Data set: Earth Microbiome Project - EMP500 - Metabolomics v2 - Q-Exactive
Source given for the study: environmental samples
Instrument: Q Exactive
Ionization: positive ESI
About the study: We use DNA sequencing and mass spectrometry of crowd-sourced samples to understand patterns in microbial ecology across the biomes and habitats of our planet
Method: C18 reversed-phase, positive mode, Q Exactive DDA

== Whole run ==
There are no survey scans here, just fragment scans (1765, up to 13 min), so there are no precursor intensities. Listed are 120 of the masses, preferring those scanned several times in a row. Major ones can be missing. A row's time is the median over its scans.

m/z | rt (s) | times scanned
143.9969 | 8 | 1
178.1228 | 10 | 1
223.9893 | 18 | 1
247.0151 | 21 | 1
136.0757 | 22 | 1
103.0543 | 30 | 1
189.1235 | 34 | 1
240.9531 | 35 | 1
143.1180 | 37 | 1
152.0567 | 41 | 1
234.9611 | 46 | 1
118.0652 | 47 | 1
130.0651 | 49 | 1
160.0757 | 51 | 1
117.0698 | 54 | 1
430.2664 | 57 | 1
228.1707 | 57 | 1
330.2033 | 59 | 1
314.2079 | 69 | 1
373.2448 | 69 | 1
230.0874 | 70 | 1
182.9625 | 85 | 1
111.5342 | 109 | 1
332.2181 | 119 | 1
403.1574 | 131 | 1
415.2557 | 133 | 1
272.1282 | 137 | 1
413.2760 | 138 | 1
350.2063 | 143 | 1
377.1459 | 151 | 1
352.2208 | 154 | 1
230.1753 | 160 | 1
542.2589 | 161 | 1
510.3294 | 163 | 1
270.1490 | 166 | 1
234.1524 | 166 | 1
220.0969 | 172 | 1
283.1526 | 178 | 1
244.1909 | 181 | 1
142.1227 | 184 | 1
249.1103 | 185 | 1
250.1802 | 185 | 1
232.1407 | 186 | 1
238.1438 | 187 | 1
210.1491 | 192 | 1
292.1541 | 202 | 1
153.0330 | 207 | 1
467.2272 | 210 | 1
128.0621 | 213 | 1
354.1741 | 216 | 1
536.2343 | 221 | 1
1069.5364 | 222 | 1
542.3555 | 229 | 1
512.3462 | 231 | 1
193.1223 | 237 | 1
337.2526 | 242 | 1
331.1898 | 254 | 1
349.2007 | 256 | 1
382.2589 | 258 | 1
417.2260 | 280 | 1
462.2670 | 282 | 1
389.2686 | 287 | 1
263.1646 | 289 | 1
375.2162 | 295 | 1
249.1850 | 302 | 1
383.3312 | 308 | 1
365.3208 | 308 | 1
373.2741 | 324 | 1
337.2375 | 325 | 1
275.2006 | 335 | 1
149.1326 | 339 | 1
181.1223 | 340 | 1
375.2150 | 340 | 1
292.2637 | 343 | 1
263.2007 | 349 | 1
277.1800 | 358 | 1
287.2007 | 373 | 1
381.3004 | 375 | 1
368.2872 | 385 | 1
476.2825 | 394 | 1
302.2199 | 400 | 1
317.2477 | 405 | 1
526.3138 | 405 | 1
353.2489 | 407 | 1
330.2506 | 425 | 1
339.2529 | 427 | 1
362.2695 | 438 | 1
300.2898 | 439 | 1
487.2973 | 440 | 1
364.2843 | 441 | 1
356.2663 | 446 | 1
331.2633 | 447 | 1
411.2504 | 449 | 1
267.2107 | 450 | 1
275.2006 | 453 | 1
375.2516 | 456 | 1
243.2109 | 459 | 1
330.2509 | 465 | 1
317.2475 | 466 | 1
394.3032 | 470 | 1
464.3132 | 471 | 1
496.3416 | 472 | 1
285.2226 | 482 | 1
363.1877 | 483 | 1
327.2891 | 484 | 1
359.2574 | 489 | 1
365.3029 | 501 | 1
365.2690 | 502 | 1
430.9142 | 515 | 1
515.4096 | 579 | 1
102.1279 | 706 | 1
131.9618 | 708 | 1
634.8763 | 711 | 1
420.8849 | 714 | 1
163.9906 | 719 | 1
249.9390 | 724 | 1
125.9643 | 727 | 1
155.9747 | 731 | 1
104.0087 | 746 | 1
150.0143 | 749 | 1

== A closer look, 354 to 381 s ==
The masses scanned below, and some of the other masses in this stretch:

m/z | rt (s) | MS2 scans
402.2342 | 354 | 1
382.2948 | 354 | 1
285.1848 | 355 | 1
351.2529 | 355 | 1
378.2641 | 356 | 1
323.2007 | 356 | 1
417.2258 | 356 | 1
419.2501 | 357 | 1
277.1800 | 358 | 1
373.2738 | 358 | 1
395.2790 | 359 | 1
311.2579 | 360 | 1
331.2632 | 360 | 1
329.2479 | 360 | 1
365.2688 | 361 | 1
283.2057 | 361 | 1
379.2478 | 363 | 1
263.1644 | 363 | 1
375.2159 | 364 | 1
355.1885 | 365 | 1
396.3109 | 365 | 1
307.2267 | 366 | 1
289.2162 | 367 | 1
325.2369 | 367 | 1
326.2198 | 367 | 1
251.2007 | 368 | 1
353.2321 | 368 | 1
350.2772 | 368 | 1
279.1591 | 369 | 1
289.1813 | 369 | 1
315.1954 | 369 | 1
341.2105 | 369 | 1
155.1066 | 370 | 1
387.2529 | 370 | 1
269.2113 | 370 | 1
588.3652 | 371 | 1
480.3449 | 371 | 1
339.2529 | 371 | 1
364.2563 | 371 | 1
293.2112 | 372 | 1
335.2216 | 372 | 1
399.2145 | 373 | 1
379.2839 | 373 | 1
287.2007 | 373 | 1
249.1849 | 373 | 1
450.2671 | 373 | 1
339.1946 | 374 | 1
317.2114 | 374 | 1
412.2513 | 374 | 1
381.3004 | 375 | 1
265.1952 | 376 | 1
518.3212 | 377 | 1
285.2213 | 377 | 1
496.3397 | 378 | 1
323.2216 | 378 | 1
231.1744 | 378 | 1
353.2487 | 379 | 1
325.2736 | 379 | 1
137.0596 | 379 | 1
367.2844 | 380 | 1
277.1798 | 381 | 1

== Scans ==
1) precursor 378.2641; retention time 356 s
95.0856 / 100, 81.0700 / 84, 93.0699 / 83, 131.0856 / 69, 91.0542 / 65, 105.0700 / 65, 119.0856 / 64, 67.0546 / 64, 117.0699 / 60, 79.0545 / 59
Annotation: Composition C22H36NO4+; not identified further.
Peak formulas, by exact mass:
119.0856 = C9H11+
117.0699 = C9H9+
105.0700 = C8H9+
95.0856 = C7H11+
93.0699 = C7H9+
91.0542 = C7H7+
81.0700 = C6H9+
79.0545 = C6H7+
67.0546 = C5H7+

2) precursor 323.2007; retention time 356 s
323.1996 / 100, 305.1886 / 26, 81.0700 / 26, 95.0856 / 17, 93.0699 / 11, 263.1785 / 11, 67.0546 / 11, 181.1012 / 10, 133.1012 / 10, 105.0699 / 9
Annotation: Composition C22H27O2+; not identified further.
Peak formulas, by exact mass:
323.1996 = C22H27O2+ precursor
263.1785 = C20H23+
181.1012 = C14H13+
105.0699 = C8H9+
95.0856 = C7H11+
93.0699 = C7H9+
81.0700 = C6H9+
67.0546 = C5H7+

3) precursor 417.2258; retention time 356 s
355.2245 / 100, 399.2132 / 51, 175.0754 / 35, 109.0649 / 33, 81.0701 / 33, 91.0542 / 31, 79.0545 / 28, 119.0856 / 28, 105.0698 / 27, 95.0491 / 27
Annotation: Ranked ion formulas (unconfirmed): C17H38O9P+ 0.25. Fragments with one fitting formula: 119.0856 C9H11+, 109.0649 C7H9O+, 105.0698 C8H9+, 95.0491 C6H7O+, 91.0542 C7H7+, 81.0701 C6H9+, 79.0545 C6H7+.

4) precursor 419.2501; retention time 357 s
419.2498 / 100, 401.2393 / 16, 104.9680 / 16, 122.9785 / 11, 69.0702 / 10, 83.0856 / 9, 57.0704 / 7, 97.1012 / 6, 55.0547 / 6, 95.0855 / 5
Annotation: Mass differences fit H2O to 401.2393. Fragments with one fitting formula: 97.1012 C7H13+, 95.0855 C7H11+, 83.0856 C6H11+, 69.0702 C5H9+, 57.0704 C4H9+, 55.0547 C4H7+.

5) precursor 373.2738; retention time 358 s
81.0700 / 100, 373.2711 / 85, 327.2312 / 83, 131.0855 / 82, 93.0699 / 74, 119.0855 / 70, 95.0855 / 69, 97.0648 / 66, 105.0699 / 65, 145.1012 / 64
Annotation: Composition C24H37O3+; not identified further. Class: Fatty Acyls.
Peak formulas, by exact mass:
373.2711 = C24H37O3+ precursor
327.2312 = C22H31O2+
145.1012 = C11H13+
119.0855 = C9H11+
105.0699 = C8H9+
97.0648 = C6H9O+
95.0855 = C7H11+
93.0699 = C7H9+
81.0700 = C6H9+

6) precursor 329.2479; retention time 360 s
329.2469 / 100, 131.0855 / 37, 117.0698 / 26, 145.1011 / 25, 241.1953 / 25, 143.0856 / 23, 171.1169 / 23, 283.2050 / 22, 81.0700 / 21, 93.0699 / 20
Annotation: Composition C22H33O2+; not identified further.
Peak formulas, by exact mass:
329.2469 = C22H33O2+ precursor
283.2050 = C20H27O+
241.1953 = C18H25+
171.1169 = C13H15+
145.1011 = C11H13+
143.0856 = C11H11+
117.0698 = C9H9+
93.0699 = C7H9+
81.0700 = C6H9+

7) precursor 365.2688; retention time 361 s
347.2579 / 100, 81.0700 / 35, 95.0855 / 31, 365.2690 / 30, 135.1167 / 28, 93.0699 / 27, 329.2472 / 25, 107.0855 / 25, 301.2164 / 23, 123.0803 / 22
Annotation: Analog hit: FA 18:2;O3 | [M+H-H2O]+ | delta +54.0470 | +C4H6. (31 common, 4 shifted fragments) That gives C22H37O4+. The link is tentative.
Peak formulas, by exact mass:
365.2690 = C22H37O4+ precursor
347.2579 = C22H35O3+
329.2472 = C22H33O2+
135.1167 = C10H15+
123.0803 = C8H11O+
107.0855 = C8H11+
95.0855 = C7H11+
93.0699 = C7H9+
81.0700 = C6H9+

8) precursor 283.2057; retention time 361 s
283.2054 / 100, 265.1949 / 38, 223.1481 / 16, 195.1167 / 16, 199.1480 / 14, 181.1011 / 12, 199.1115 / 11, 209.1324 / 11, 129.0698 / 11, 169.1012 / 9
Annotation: Composition C20H27O+; not identified further.
Peak formulas, by exact mass:
283.2054 = C20H27O+ precursor
265.1949 = C20H25+
223.1481 = C17H19+
209.1324 = C16H17+
199.1480 = C15H19+
199.1115 = C14H15O+
195.1167 = C15H15+
181.1011 = C14H13+
169.1012 = C13H13+
129.0698 = C10H9+

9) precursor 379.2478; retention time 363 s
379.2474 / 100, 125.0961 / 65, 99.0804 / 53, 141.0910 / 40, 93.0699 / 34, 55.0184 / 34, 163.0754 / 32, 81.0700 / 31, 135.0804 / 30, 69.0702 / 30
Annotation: Composition C22H35O5+; not identified further.
Peak formulas, by exact mass:
379.2474 = C22H35O5+ precursor
163.0754 = C10H11O2+
141.0910 = C8H13O2+
135.0804 = C9H11O+
125.0961 = C8H13O+
99.0804 = C6H11O+
93.0699 = C7H9+
81.0700 = C6H9+
69.0702 = C5H9+
55.0184 = C3H3O+

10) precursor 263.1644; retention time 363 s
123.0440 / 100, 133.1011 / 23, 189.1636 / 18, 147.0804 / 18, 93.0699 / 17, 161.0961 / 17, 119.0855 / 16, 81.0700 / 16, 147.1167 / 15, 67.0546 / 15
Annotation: Composition C16H23O3+; not identified further.
Peak formulas, by exact mass:
189.1636 = C14H21+
161.0961 = C11H13O+
147.1167 = C11H15+
147.0804 = C10H11O+
123.0440 = C7H7O2+
119.0855 = C9H11+
93.0699 = C7H9+
81.0700 = C6H9+
67.0546 = C5H7+

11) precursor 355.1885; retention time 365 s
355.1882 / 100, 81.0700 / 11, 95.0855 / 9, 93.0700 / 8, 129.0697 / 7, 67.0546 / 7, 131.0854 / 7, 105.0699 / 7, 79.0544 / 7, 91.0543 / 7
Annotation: Likely formula C20H28O4 ([M+Na]+, ion C20H28NaO4+).
Peak formulas, by exact mass:
355.1882 = C20H28NaO4+ precursor
129.0697 = C10H9+
105.0699 = C8H9+
95.0855 = C7H11+
93.0700 = C7H9+
91.0543 = C7H7+
81.0700 = C6H9+
79.0544 = C6H7+
67.0546 = C5H7+

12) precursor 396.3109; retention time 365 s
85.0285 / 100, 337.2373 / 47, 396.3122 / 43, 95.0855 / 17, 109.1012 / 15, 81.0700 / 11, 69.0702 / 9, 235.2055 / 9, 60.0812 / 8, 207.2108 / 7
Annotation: acylcarnitine; CAR 16:2; C23H41NO4; [M+H]+.
Peak formulas, by exact mass:
396.3122 = C23H42NO4+ precursor
337.2373 = C20H33O4+
235.2055 = C16H27O+
207.2108 = C15H27+
109.1012 = C8H13+
95.0855 = C7H11+
85.0285 = C4H5O2+
81.0700 = C6H9+
69.0702 = C5H9+
60.0812 = C3H10N+

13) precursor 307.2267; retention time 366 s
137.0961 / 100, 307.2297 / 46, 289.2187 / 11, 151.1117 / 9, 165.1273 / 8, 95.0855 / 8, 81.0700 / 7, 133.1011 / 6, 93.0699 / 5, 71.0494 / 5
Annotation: Composition C19H31O3+; not identified further.
Peak formulas, by exact mass:
307.2297 = C19H31O3+ precursor
165.1273 = C11H17O+
151.1117 = C10H15O+
137.0961 = C9H13O+
95.0855 = C7H11+
93.0699 = C7H9+
81.0700 = C6H9+
71.0494 = C4H7O+

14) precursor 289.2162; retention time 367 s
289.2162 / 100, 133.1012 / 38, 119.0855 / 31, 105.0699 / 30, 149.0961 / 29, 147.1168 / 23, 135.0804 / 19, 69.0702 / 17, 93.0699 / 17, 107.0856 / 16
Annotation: Composition C19H29O2+; not identified further.
Peak formulas, by exact mass:
289.2162 = C19H29O2+ precursor
149.0961 = C10H13O+
147.1168 = C11H15+
135.0804 = C9H11O+
119.0855 = C9H11+
107.0856 = C8H11+
105.0699 = C8H9+
93.0699 = C7H9+
69.0702 = C5H9+

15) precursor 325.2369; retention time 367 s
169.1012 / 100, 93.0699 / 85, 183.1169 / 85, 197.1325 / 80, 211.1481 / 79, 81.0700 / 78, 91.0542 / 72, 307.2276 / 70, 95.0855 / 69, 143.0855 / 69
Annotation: Composition C19H33O4+; not identified further.
Peak formulas, by exact mass:
307.2276 = C19H31O3+
211.1481 = C16H19+
169.1012 = C13H13+
143.0855 = C11H11+
95.0855 = C7H11+
93.0699 = C7H9+
91.0542 = C7H7+
81.0700 = C6H9+

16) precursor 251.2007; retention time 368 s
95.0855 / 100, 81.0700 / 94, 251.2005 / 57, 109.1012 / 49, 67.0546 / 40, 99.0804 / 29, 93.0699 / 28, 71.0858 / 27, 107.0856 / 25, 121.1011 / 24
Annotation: Composition C16H27O2+; not identified further. Class: Fatty Acyls.
Peak formulas, by exact mass:
251.2005 = C16H27O2+ precursor
121.1011 = C9H13+
109.1012 = C8H13+
107.0856 = C8H11+
99.0804 = C6H11O+
95.0855 = C7H11+
93.0699 = C7H9+
81.0700 = C6H9+
71.0858 = C5H11+
67.0546 = C5H7+

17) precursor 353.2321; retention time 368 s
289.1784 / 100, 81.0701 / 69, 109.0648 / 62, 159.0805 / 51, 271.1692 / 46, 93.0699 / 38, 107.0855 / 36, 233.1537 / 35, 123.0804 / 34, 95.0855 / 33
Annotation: Likely formula C20H32O5 ([M+H]+, ion C20H33O5+).
Peak formulas, by exact mass:
271.1692 = C18H23O2+
233.1537 = C15H21O2+
159.0805 = C11H11O+
123.0804 = C8H11O+
109.0648 = C7H9O+
107.0855 = C8H11+
95.0855 = C7H11+
93.0699 = C7H9+
81.0701 = C6H9+

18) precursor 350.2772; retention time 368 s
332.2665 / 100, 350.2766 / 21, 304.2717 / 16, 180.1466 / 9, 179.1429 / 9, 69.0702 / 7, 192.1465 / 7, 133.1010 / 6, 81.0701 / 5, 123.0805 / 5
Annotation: Composition C22H37O3+; not identified further. The selected precursor is its M+1 isotope peak.

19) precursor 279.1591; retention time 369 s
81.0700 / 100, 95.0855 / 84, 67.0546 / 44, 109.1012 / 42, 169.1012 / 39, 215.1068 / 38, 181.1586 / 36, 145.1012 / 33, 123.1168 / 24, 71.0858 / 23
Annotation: Likely formula C16H22O4 ([M+H]+, ion C16H23O4+). A better scan would help confirm this.
Peak formulas, by exact mass:
215.1068 = C14H15O2+
181.1586 = C12H21O+
169.1012 = C13H13+
145.1012 = C11H13+
123.1168 = C9H15+
109.1012 = C8H13+
95.0855 = C7H11+
81.0700 = C6H9+
71.0858 = C5H11+
67.0546 = C5H7+

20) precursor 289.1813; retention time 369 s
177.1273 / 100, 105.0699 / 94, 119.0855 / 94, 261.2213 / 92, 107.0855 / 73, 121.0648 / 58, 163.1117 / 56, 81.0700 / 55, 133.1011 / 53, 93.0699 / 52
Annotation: Fragments with one fitting formula: 163.1117 C11H15O+, 121.0648 C8H9O+, 119.0855 C9H11+, 107.0855 C8H11+, 105.0699 C8H9+, 93.0699 C7H9+, 81.0700 C6H9+.

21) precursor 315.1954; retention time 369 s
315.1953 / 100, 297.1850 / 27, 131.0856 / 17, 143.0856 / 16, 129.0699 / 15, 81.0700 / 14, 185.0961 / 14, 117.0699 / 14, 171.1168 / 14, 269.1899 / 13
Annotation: Composition C20H27O3+; not identified further.
Peak formulas, by exact mass:
315.1953 = C20H27O3+ precursor
297.1850 = C20H25O2+
269.1899 = C19H25O+
185.0961 = C13H13O+
171.1168 = C13H15+
143.0856 = C11H11+
129.0699 = C10H9+
117.0699 = C9H9+
81.0700 = C6H9+

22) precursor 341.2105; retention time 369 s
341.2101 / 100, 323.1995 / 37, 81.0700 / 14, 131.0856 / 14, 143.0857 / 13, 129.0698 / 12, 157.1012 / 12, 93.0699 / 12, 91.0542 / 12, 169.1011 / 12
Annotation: Composition C22H29O3+; not identified further.
Peak formulas, by exact mass:
341.2101 = C22H29O3+ precursor
323.1995 = C22H27O2+
169.1011 = C13H13+
157.1012 = C12H13+
143.0857 = C11H11+
129.0698 = C10H9+
93.0699 = C7H9+
91.0542 = C7H7+
81.0700 = C6H9+

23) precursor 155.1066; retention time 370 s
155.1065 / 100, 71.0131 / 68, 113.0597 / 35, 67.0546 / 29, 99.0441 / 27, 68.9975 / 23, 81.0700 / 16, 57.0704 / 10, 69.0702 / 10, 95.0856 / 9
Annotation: Composition C9H15O2+; not identified further.
Peak formulas, by exact mass:
155.1065 = C9H15O2+ precursor
113.0597 = C6H9O2+
99.0441 = C5H7O2+
95.0856 = C7H11+
81.0700 = C6H9+
71.0131 = C3H3O2+
69.0702 = C5H9+
68.9975 = C3HO2+
67.0546 = C5H7+
57.0704 = C4H9+

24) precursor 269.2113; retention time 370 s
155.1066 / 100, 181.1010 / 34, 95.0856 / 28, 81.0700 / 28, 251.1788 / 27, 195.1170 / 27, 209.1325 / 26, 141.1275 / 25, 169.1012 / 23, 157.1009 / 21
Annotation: Tentatively the lipid FA 16:2;O (C16H28O3, [M+H]+).
Peak formulas, by exact mass:
155.1066 = C9H15O2+
141.1275 = C9H17O+
95.0856 = C7H11+
81.0700 = C6H9+

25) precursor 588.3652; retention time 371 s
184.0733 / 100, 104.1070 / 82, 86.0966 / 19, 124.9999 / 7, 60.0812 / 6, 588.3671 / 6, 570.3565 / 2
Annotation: [M+H]+ of PC 22:3, C30H54NO8P.
Peak formulas, by exact mass:
588.3671 = C30H55NO8P+ precursor
184.0733 = C5H15NO4P+
124.9999 = C2H6O4P+
104.1070 = C5H14NO+
86.0966 = C5H12N+
60.0812 = C3H10N+

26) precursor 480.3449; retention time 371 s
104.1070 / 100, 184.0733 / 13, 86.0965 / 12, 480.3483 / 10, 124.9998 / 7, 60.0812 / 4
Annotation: Composition C24H51NO6P+; not identified further. Class: Glycerophospholipids.
Peak formulas, by exact mass:
480.3483 = C24H51NO6P+ precursor
184.0733 = C5H15NO4P+
124.9998 = C2H6O4P+
104.1070 = C5H14NO+
86.0965 = C5H12N+

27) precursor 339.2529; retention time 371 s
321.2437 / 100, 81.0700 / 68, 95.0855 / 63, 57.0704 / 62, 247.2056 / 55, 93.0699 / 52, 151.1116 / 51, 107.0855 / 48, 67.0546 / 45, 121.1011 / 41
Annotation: Composition C20H35O4+; not identified further.
Peak formulas, by exact mass:
247.2056 = C17H27O+
151.1116 = C10H15O+
121.1011 = C9H13+
107.0855 = C8H11+
95.0855 = C7H11+
93.0699 = C7H9+
81.0700 = C6H9+
67.0546 = C5H7+
57.0704 = C4H9+

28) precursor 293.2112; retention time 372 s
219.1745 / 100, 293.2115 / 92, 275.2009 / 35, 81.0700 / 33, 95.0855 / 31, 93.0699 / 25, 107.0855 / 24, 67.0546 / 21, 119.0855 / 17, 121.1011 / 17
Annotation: Composition C18H29O3+; not identified further.
Peak formulas, by exact mass:
293.2115 = C18H29O3+ precursor
275.2009 = C18H27O2+
219.1745 = C15H23O+
121.1011 = C9H13+
119.0855 = C9H11+
107.0855 = C8H11+
95.0855 = C7H11+
93.0699 = C7H9+
81.0700 = C6H9+
67.0546 = C5H7+

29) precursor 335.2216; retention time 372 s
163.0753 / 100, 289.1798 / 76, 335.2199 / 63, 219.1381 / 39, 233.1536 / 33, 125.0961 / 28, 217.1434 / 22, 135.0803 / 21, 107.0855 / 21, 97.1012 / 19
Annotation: Elutes with scan 17, and the two masses fit one molecule, C20H32O5, as [M+H]+ there and [M+H-H2O]+ here. That would make the ion C20H31O4+.
Peak formulas, by exact mass:
335.2199 = C20H31O4+ precursor
289.1798 = C18H25O3+
233.1536 = C15H21O2+
219.1381 = C14H19O2+
217.1434 = C11H21O4+
163.0753 = C10H11O2+
135.0803 = C9H11O+
125.0961 = C8H13O+
107.0855 = C8H11+
97.1012 = C7H13+

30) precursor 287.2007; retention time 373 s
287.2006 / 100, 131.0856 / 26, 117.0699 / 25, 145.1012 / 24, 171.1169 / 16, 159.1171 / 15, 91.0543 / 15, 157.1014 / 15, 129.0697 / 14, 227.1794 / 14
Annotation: Composition C19H27O2+; not identified further.
Peak formulas, by exact mass:
287.2006 = C19H27O2+ precursor
227.1794 = C17H23+
171.1169 = C13H15+
159.1171 = C12H15+
157.1014 = C12H13+
145.1012 = C11H13+
129.0697 = C10H9+
117.0699 = C9H9+
91.0543 = C7H7+

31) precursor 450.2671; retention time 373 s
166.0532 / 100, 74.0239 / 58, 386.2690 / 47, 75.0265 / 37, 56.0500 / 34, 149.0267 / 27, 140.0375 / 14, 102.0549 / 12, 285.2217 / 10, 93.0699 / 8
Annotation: Likely formula C25H39NO4S ([M+H]+, ion C25H40NO4S+). Class: Carboxylic acids and derivatives.
Peak formulas, by exact mass:
386.2690 = C24H36NO3+
285.2217 = C20H29O+
166.0532 = C5H12NO3S+
149.0267 = C5H9O3S+
140.0375 = C3H10NO3S+
102.0549 = C4H8NO2+
93.0699 = C7H9+
75.0265 = C3H7S+
74.0239 = C2H4NO2+
56.0500 = C3H6N+

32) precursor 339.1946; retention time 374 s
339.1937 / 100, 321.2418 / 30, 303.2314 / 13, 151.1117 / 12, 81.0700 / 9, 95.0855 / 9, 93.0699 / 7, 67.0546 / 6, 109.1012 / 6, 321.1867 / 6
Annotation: Likely formula C20H28O3 ([M+Na]+, ion C20H28NaO3+). A better scan would help confirm this.
Ranked candidates for C20H28O3 [M+Na]+:
5,6-epoxyretinoate, CC(C=CC12OC1(C)CCCC2(C)C)=CC=CC(C)=CC(=O)O: 16%
hydroxyretinoate, CC(C=CC1=C(C)C(O)CCC1(C)C)=CC=CC(C)=CC(=O)O: 5%
not listed: 79%
Peak formulas, by exact mass:
339.1937 = C20H28NaO3+ precursor
151.1117 = C10H15O+
109.1012 = C8H13+
95.0855 = C7H11+
93.0699 = C7H9+
81.0700 = C6H9+
67.0546 = C5H7+

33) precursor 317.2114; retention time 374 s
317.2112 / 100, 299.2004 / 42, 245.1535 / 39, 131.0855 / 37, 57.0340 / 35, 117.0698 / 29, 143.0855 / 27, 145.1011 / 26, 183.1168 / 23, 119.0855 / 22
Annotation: Composition C20H29O3+; not identified further.
Peak formulas, by exact mass:
317.2112 = C20H29O3+ precursor
299.2004 = C20H27O2+
245.1535 = C16H21O2+
183.1168 = C14H15+
145.1011 = C11H13+
143.0855 = C11H11+
119.0855 = C9H11+
117.0698 = C9H9+
57.0340 = C3H5O+

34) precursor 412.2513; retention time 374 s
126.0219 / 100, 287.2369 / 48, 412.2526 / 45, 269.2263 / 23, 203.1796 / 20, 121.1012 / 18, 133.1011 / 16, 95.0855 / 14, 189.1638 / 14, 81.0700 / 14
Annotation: Lipid FA 20:4 amide of taurine (C22H37NO4S, [M+H]+), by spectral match. Double-bond position and branching are not determined. (N-acyl amide).
Peak formulas, by exact mass:
412.2526 = C22H38NO4S+ precursor
287.2369 = C20H31O+
269.2263 = C20H29+
203.1796 = C15H23+
189.1638 = C14H21+
126.0219 = C2H8NO3S+
121.1012 = C9H13+
95.0855 = C7H11+
81.0700 = C6H9+

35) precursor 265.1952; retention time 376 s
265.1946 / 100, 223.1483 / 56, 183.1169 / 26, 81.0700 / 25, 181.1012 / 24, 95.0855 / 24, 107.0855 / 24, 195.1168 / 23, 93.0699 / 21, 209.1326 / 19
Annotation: Composition C20H25+; not identified further.
Peak formulas, by exact mass:
265.1946 = C20H25+ precursor
223.1483 = C17H19+
209.1326 = C16H17+
195.1168 = C15H15+
183.1169 = C14H15+
181.1012 = C14H13+
107.0855 = C8H11+
95.0855 = C7H11+
93.0699 = C7H9+
81.0700 = C6H9+

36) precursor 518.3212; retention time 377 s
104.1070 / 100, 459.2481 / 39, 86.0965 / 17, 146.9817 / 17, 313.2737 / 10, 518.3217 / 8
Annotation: [M+Na]+ of LPC 16:0, C24H50NO7P; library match, given at the level the spectrum supports. (lysophosphatidylcholine).
Peak formulas, by exact mass:
518.3217 = C24H50NNaO7P+ precursor
459.2481 = C21H41NaO7P+
313.2737 = C19H37O3+
146.9817 = C2H5NaO4P+
104.1070 = C5H14NO+
86.0965 = C5H12N+

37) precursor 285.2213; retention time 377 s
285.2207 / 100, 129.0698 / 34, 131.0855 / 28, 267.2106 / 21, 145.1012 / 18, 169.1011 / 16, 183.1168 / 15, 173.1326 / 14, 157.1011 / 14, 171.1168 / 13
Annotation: Composition C20H29O+; not identified further.
Peak formulas, by exact mass:
285.2207 = C20H29O+ precursor
267.2106 = C20H27+
183.1168 = C14H15+
173.1326 = C13H17+
171.1168 = C13H15+
169.1011 = C13H13+
157.1011 = C12H13+
145.1012 = C11H13+
129.0698 = C10H9+

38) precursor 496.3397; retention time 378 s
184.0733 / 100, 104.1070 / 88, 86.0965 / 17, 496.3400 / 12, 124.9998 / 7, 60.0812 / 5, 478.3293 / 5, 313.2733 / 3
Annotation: Elutes with scan 36, and the two masses fit one molecule, C24H50NO7P, as [M+Na]+ there and [M+H]+ here. lysophosphatidylcholine; LPC 16:0; C24H50NO7P; [M+H]+.
Peak formulas, by exact mass:
496.3400 = C24H51NO7P+ precursor
478.3293 = C24H49NO6P+
184.0733 = C5H15NO4P+
124.9998 = C2H6O4P+
104.1070 = C5H14NO+
86.0965 = C5H12N+
60.0812 = C3H10N+

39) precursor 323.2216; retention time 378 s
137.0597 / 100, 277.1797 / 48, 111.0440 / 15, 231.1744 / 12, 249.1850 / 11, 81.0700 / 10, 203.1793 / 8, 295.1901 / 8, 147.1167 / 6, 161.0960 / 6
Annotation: Composition C19H31O4+; not identified further.
Peak formulas, by exact mass:
295.1901 = C17H27O4+
277.1797 = C17H25O3+
249.1850 = C16H25O2+
231.1744 = C16H23O+
203.1793 = C15H23+
161.0960 = C11H13O+
147.1167 = C11H15+
137.0597 = C8H9O2+
111.0440 = C6H7O2+
81.0700 = C6H9+

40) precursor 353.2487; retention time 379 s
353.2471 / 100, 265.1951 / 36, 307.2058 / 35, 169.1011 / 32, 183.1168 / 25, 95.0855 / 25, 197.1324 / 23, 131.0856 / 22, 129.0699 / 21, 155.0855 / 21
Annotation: Composition C24H33O2+; not identified further.
Peak formulas, by exact mass:
353.2471 = C24H33O2+ precursor
307.2058 = C22H27O+
265.1951 = C20H25+
197.1324 = C15H17+
183.1168 = C14H15+
169.1011 = C13H13+
155.0855 = C12H11+
129.0699 = C10H9+
95.0855 = C7H11+

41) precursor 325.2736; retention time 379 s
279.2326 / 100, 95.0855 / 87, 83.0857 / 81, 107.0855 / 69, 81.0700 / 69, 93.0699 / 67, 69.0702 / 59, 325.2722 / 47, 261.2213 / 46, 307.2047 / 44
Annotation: Composition C20H37O3+; not identified further.
Peak formulas, by exact mass:
325.2722 = C20H37O3+ precursor
279.2326 = C18H31O2+
261.2213 = C18H29O+
107.0855 = C8H11+
95.0855 = C7H11+
93.0699 = C7H9+
83.0857 = C6H11+
81.0700 = C6H9+
69.0702 = C5H9+

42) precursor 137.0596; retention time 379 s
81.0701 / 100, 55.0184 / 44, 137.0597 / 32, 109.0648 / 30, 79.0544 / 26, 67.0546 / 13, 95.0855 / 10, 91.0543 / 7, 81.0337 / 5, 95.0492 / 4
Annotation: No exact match. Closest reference: 4-Methylcatechol, Cc1ccc(O)c(O)c1 ([M+H]+ 125.0597), shifted by +12.0000 (+C). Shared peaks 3, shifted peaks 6. That gives C8H8O2 ([M+H]+). The link is tentative.
Peak formulas, by exact mass:
137.0597 = C8H9O2+ precursor
109.0648 = C7H9O+
95.0492 = C6H7O+
91.0543 = C7H7+
81.0701 = C6H9+
81.0337 = C5H5O+
79.0544 = C6H7+
67.0546 = C5H7+
55.0184 = C3H3O+

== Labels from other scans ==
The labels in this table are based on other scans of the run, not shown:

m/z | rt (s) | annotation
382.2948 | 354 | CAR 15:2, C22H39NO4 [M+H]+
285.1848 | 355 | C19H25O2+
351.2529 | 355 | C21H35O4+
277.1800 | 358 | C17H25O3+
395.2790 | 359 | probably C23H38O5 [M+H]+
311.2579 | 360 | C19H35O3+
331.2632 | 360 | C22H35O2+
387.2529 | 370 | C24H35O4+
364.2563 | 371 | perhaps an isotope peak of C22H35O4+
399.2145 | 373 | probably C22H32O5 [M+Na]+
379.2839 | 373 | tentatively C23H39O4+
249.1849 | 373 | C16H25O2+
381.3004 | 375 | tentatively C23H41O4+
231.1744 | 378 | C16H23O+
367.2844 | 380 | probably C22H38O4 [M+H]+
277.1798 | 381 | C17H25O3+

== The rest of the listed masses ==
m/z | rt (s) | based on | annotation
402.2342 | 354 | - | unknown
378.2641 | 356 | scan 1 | C22H36NO4+
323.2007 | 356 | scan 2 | C22H27O2+
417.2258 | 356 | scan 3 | unknown
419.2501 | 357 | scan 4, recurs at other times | unknown (perhaps background, or a peak's tail)
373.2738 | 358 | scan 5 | C24H37O3+
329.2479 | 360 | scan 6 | C22H33O2+
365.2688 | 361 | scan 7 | C22H37O4+
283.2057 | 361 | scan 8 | C20H27O+
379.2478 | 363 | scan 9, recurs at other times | C22H35O5+ (perhaps background, or a peak's tail)
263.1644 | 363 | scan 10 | C16H23O3+
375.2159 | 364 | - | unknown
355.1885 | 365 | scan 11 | probably C20H28O4 [M+Na]+
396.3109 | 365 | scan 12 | CAR 16:2, C23H41NO4 [M+H]+
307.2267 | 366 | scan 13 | C19H31O3+
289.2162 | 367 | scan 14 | C19H29O2+
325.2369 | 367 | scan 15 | C19H33O4+
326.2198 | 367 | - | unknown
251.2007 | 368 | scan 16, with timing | probably [M+H-H2O]+ of the molecule that gives 269.2113 (tentatively FA 16:2;O)
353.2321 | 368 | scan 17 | probably C20H32O5 [M+H]+
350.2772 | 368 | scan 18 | perhaps an isotope peak of C22H37O3+
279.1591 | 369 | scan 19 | probably C16H22O4 [M+H]+
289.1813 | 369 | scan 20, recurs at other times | unknown (perhaps background, or a peak's tail)
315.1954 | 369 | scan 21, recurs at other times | C20H27O3+ (perhaps background, or a peak's tail)
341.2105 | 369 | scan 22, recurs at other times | C22H29O3+ (perhaps background, or a peak's tail)
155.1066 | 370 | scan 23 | C9H15O2+
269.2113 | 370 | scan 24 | tentatively FA 16:2;O, C16H28O3 [M+H]+
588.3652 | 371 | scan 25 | PC 22:3, C30H54NO8P [M+H]+
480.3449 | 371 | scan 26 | C24H51NO6P+
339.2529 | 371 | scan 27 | C20H35O4+
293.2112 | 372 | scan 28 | C18H29O3+
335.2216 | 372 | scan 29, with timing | probably [M+H-H2O]+ of the molecule that gives 353.2321 (C20H32O5)
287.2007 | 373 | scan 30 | C19H27O2+
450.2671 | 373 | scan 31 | probably C25H39NO4S [M+H]+
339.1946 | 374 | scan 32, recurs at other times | probably C20H28O3 [M+Na]+ (perhaps background, or a peak's tail)
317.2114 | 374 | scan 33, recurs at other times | C20H29O3+ (perhaps background, or a peak's tail)
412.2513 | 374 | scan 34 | putatively FA 20:4 amide of taurine, C22H37NO4S [M+H]+
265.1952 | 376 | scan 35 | C20H25+
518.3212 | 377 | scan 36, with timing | probably [M+Na]+ of the molecule that gives 496.3397 (LPC 16:0)
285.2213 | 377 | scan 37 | C20H29O+
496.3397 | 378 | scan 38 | LPC 16:0, C24H50NO7P [M+H]+
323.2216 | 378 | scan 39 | C19H31O4+
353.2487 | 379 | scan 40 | C24H33O2+
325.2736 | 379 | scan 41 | C20H37O3+
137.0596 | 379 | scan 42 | probably C8H8O2 [M+H]+

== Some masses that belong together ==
- At 368 s, 2 masses probably come from one molecule, C20H32O5: 353.2321 [M+H]+ and 335.2216 [M+H-H2O]+.
- At 370 s, 2 masses probably come from one molecule, tentatively FA 16:2;O (C16H28O3): 269.2113 [M+H]+ and 251.2007 [M+H-H2O]+.
- At 378 s, 2 masses probably come from one molecule, LPC 16:0 (C24H50NO7P): 496.3397 [M+H]+ and 518.3212 [M+Na]+.